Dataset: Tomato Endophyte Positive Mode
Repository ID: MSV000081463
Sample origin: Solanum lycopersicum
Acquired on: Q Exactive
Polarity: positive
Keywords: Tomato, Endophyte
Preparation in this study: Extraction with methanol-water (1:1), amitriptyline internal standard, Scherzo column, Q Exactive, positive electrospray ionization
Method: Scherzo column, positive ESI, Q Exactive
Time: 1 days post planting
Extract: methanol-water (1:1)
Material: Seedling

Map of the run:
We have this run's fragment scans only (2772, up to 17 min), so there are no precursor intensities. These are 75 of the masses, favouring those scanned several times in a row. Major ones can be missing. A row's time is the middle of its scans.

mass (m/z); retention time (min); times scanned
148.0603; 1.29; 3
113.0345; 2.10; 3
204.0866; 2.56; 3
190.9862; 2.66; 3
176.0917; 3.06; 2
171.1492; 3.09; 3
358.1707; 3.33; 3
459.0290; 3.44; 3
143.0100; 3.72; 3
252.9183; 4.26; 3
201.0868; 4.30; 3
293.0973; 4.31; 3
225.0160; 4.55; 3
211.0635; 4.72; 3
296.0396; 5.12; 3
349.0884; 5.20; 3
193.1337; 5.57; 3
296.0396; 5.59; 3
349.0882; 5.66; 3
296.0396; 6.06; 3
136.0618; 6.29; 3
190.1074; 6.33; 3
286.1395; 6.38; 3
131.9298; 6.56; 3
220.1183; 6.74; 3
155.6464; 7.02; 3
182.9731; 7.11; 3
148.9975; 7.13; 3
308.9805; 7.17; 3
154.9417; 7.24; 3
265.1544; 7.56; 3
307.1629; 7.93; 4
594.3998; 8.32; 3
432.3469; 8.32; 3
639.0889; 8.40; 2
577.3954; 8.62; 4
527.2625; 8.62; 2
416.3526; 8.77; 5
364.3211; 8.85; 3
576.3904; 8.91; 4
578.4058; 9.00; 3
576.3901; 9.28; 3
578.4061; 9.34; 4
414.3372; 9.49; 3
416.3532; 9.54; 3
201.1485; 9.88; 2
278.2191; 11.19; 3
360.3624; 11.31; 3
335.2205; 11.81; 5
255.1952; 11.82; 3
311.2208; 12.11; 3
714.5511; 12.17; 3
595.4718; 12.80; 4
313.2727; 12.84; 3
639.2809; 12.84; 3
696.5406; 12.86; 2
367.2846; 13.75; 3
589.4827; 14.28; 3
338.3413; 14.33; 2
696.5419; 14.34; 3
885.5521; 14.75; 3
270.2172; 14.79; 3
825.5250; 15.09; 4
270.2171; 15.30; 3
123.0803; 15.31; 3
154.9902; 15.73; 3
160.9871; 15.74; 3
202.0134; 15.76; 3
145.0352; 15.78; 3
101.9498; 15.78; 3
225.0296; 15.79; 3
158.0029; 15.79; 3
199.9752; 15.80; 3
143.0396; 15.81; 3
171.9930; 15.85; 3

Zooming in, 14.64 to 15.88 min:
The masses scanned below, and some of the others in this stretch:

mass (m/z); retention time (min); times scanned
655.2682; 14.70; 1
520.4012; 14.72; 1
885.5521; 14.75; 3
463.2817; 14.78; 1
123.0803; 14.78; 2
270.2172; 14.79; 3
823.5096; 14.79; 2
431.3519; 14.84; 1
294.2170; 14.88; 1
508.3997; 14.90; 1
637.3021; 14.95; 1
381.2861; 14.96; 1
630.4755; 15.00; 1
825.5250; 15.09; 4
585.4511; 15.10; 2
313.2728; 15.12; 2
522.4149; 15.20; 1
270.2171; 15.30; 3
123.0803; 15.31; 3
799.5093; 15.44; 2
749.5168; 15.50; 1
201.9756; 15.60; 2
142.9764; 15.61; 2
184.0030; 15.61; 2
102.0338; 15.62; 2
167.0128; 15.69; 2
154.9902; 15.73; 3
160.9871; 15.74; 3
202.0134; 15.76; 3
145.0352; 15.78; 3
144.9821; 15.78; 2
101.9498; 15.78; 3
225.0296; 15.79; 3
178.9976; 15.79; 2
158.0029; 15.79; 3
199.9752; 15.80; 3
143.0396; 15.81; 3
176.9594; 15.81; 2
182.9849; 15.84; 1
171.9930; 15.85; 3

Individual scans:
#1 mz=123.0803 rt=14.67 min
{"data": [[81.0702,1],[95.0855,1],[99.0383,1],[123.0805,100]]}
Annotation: Composition C8H11O+; not identified further.
Peaks:
- 81.0702 C6H9+ (loss of C2H2O)
- 95.0855 C7H11+ (loss of CO)
- 123.0805 C8H11O+ (precursor)
Structure candidates for C8H10O [M+H]+, most likely first:
- 2-methylbicyclo[3.1.0]hex-2-ene-6-carbaldehyde, CC1=CCC2C(C=O)C12: 0.12
- 4,4-dimethyl-5-methylidenecyclopent-2-en-1-one, C=C1C(=O)C=CC1(C)C: 0.03
- 2,5-dimethyl-4-methylidenecyclopent-2-en-1-one, C=C1C=C(C)C(=O)C1C: 0.03
- other: 0.82

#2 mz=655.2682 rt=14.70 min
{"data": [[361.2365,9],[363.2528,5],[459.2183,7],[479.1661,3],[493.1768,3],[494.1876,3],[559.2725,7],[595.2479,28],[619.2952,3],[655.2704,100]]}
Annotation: Losses from the precursor: C2H4O2 to 595.2479. Formula candidates: C28H44N2NaO14+ 0.31.

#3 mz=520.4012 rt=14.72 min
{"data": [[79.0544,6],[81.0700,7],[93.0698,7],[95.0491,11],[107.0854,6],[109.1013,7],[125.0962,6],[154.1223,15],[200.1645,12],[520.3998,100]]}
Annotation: Formula candidates: C31H54NO5+ 0.85. If right, neutral C31H53NO5, [M+H]+. Under C31H54NO5+: assigned ions: 200.1645 C11H22NO2+, 154.1223 C9H16NO+, 125.0962 C8H13O+, 109.1013 C8H13+, 107.0854 C8H11+, 95.0491 C6H7O+, 93.0698 C7H9+, 81.0700 C6H9+, 79.0544 C6H7+.

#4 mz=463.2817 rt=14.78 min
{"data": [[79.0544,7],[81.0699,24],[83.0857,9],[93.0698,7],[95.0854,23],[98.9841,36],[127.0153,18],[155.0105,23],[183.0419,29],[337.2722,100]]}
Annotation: [M+H]+ of C23H43O7P; a weak lead is CCCCCC=CCC=CCCCCCCCC(=O)OCC(O)COP(=O)(O)OCC or something close to it. Class: Glycerophospholipids.
Peaks:
- 79.0544 C6H7+
- 81.0699 C6H9+
- 83.0857 C6H11+
- 93.0698 C7H9+
- 95.0854 C7H11+
- 98.9841 H4O4P+
- 127.0153 C2H8O4P+
- 155.0105 C3H8O5P+
- 183.0419 C5H12O5P+
- 337.2722 C21H37O3+
Structure candidates for C23H43O7P [M+H]+, most likely first:
- CCCCCC=CCC=CCCCCCCCC(=O)OCC(O)COP(=O)(O)OCC: 0.35
- CCCCCC=CCC=CCCCCCCCC(=O)OC(CO)COP(=O)(O)OCC (in silico): 0.03
- other: 0.62

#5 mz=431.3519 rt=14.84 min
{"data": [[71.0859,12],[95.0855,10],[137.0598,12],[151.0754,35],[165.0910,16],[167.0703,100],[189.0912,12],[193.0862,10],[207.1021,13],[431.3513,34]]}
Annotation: Composition C28H47O3+; not identified further.
Peaks:
- 71.0859 C5H11+
- 95.0855 C7H11+
- 137.0598 C8H9O2+
- 151.0754 C9H11O2+
- 165.0910 C10H13O2+
- 167.0703 C9H11O3+
- 189.0912 C12H13O2+
- 193.0862 C11H13O3+
- 207.1021 C12H15O3+
- 431.3513 C28H47O3+ (precursor)

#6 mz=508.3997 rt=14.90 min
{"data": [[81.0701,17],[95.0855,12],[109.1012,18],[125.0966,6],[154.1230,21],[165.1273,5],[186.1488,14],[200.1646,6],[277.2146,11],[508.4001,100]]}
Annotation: Best ion formula, uncertain: C30H54NO5+.
Peaks:
- 81.0701 C6H9+
- 95.0855 C7H11+
- 109.1012 C8H13+
- 125.0966 C8H13O+
- 154.1230 C9H16NO+
- 165.1273 C11H17O+
- 186.1488 C10H20NO2+
- 200.1646 C11H22NO2+
- 508.4001 C30H54NO5+ (precursor)

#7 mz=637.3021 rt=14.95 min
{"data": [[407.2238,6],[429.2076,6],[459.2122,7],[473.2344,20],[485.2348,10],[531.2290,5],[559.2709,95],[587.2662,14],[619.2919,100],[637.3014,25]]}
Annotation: C37H41N4O6+; most likely C37H40N4O6 as [M+H]+. No structure assigned.
Peaks:
- 407.2238 C27H27N4+
- 485.2348 C32H29N4O+
- 531.2290 C34H31N2O4+
- 559.2709 C35H35N4O3+ (loss of C2H6O3)
- 587.2662 C36H35N4O4+
- 619.2919 C37H39N4O5+ (loss of H2O)
- 637.3014 C37H41N4O6+ (precursor)

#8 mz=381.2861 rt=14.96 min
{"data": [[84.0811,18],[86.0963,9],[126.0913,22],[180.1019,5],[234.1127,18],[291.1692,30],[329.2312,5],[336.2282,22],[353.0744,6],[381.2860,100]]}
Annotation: Losses from the precursor: C2H7N to 336.2282. Small ions: 126.0913 C7H12NO+, 86.0963 C5H12N+, 84.0811 C5H10N+. Formula candidates: C20H37N4O3+ 0.09.

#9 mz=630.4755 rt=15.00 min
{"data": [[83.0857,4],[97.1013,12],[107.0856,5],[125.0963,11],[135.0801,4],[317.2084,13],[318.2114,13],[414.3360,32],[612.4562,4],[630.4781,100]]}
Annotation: Small ions: 125.0963 C8H13O+, 107.0856 C8H11+, 97.1013 C7H13+, 83.0857 C6H11+.

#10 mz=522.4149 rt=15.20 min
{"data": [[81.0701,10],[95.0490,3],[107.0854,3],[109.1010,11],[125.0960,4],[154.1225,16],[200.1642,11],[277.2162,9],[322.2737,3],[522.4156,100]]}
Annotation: Best ion formula, uncertain: C31H56NO5+.
Peaks:
- 81.0701 C6H9+
- 95.0490 C6H7O+
- 107.0854 C8H11+
- 109.1010 C8H13+
- 125.0960 C8H13O+
- 154.1225 C9H16NO+
- 200.1642 C11H22NO2+
- 277.2162 C18H29O2+
- 322.2737 C20H36NO2+
- 522.4156 C31H56NO5+ (precursor)

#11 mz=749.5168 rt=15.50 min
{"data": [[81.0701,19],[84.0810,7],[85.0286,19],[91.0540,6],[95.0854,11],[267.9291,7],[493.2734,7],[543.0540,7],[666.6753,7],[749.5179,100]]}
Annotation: Small ions: 95.0854 C7H11+, 91.0540 C7H7+, 85.0286 C4H5O2+, 84.0810 C5H10N+, 81.0701 C6H9+.

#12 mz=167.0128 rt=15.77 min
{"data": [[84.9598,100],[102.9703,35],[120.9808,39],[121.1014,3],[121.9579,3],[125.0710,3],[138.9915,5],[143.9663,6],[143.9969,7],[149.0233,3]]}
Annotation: Likely inorganic or metal-containing ion.

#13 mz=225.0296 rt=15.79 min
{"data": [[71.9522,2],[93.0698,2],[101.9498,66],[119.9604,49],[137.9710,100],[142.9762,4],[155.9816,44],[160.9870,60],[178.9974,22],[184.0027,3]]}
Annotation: Likely inorganic or metal-containing ion.

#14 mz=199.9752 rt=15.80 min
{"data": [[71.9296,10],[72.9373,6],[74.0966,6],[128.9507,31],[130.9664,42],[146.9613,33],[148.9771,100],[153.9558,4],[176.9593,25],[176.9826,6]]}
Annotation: Likely inorganic or metal-containing ion.

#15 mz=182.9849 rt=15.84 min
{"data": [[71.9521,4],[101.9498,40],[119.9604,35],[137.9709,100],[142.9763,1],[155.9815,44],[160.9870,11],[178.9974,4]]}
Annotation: Likely inorganic or metal-containing ion.

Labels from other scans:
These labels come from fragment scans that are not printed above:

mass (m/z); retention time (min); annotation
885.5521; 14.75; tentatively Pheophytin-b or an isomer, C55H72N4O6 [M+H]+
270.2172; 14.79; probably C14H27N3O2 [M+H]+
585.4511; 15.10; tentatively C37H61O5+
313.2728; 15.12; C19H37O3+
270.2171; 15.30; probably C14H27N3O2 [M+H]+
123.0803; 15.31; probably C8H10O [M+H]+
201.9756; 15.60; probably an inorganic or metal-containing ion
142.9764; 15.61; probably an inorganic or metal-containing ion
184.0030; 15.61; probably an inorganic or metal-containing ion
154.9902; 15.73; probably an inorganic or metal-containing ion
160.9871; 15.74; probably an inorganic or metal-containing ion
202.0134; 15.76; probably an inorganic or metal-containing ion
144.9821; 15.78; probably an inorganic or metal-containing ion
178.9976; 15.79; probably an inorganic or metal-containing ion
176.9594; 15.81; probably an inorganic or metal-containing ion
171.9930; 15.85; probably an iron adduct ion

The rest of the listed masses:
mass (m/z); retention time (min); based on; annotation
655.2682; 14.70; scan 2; no label
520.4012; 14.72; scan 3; no label
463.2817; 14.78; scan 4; tentatively CCCCCC=CCC=CCCCCCCCC(=O)OCC(O)COP(=O)(O)OCC or an isomer, C23H43O7P [M+H]+
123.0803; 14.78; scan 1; C8H11O+
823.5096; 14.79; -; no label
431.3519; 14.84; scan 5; C28H47O3+
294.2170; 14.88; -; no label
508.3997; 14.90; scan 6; tentatively C30H54NO5+
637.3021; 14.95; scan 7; probably C37H40N4O6 [M+H]+
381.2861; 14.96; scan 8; no label
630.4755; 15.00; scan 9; no label
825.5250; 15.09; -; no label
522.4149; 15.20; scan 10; tentatively C31H56NO5+
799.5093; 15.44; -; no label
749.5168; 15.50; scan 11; no label
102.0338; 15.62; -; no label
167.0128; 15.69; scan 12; probably an inorganic or metal-containing ion
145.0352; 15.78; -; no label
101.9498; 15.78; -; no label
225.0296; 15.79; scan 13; probably an inorganic or metal-containing ion
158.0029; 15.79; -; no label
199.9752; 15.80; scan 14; probably an inorganic or metal-containing ion
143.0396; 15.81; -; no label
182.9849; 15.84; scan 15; probably an inorganic or metal-containing ion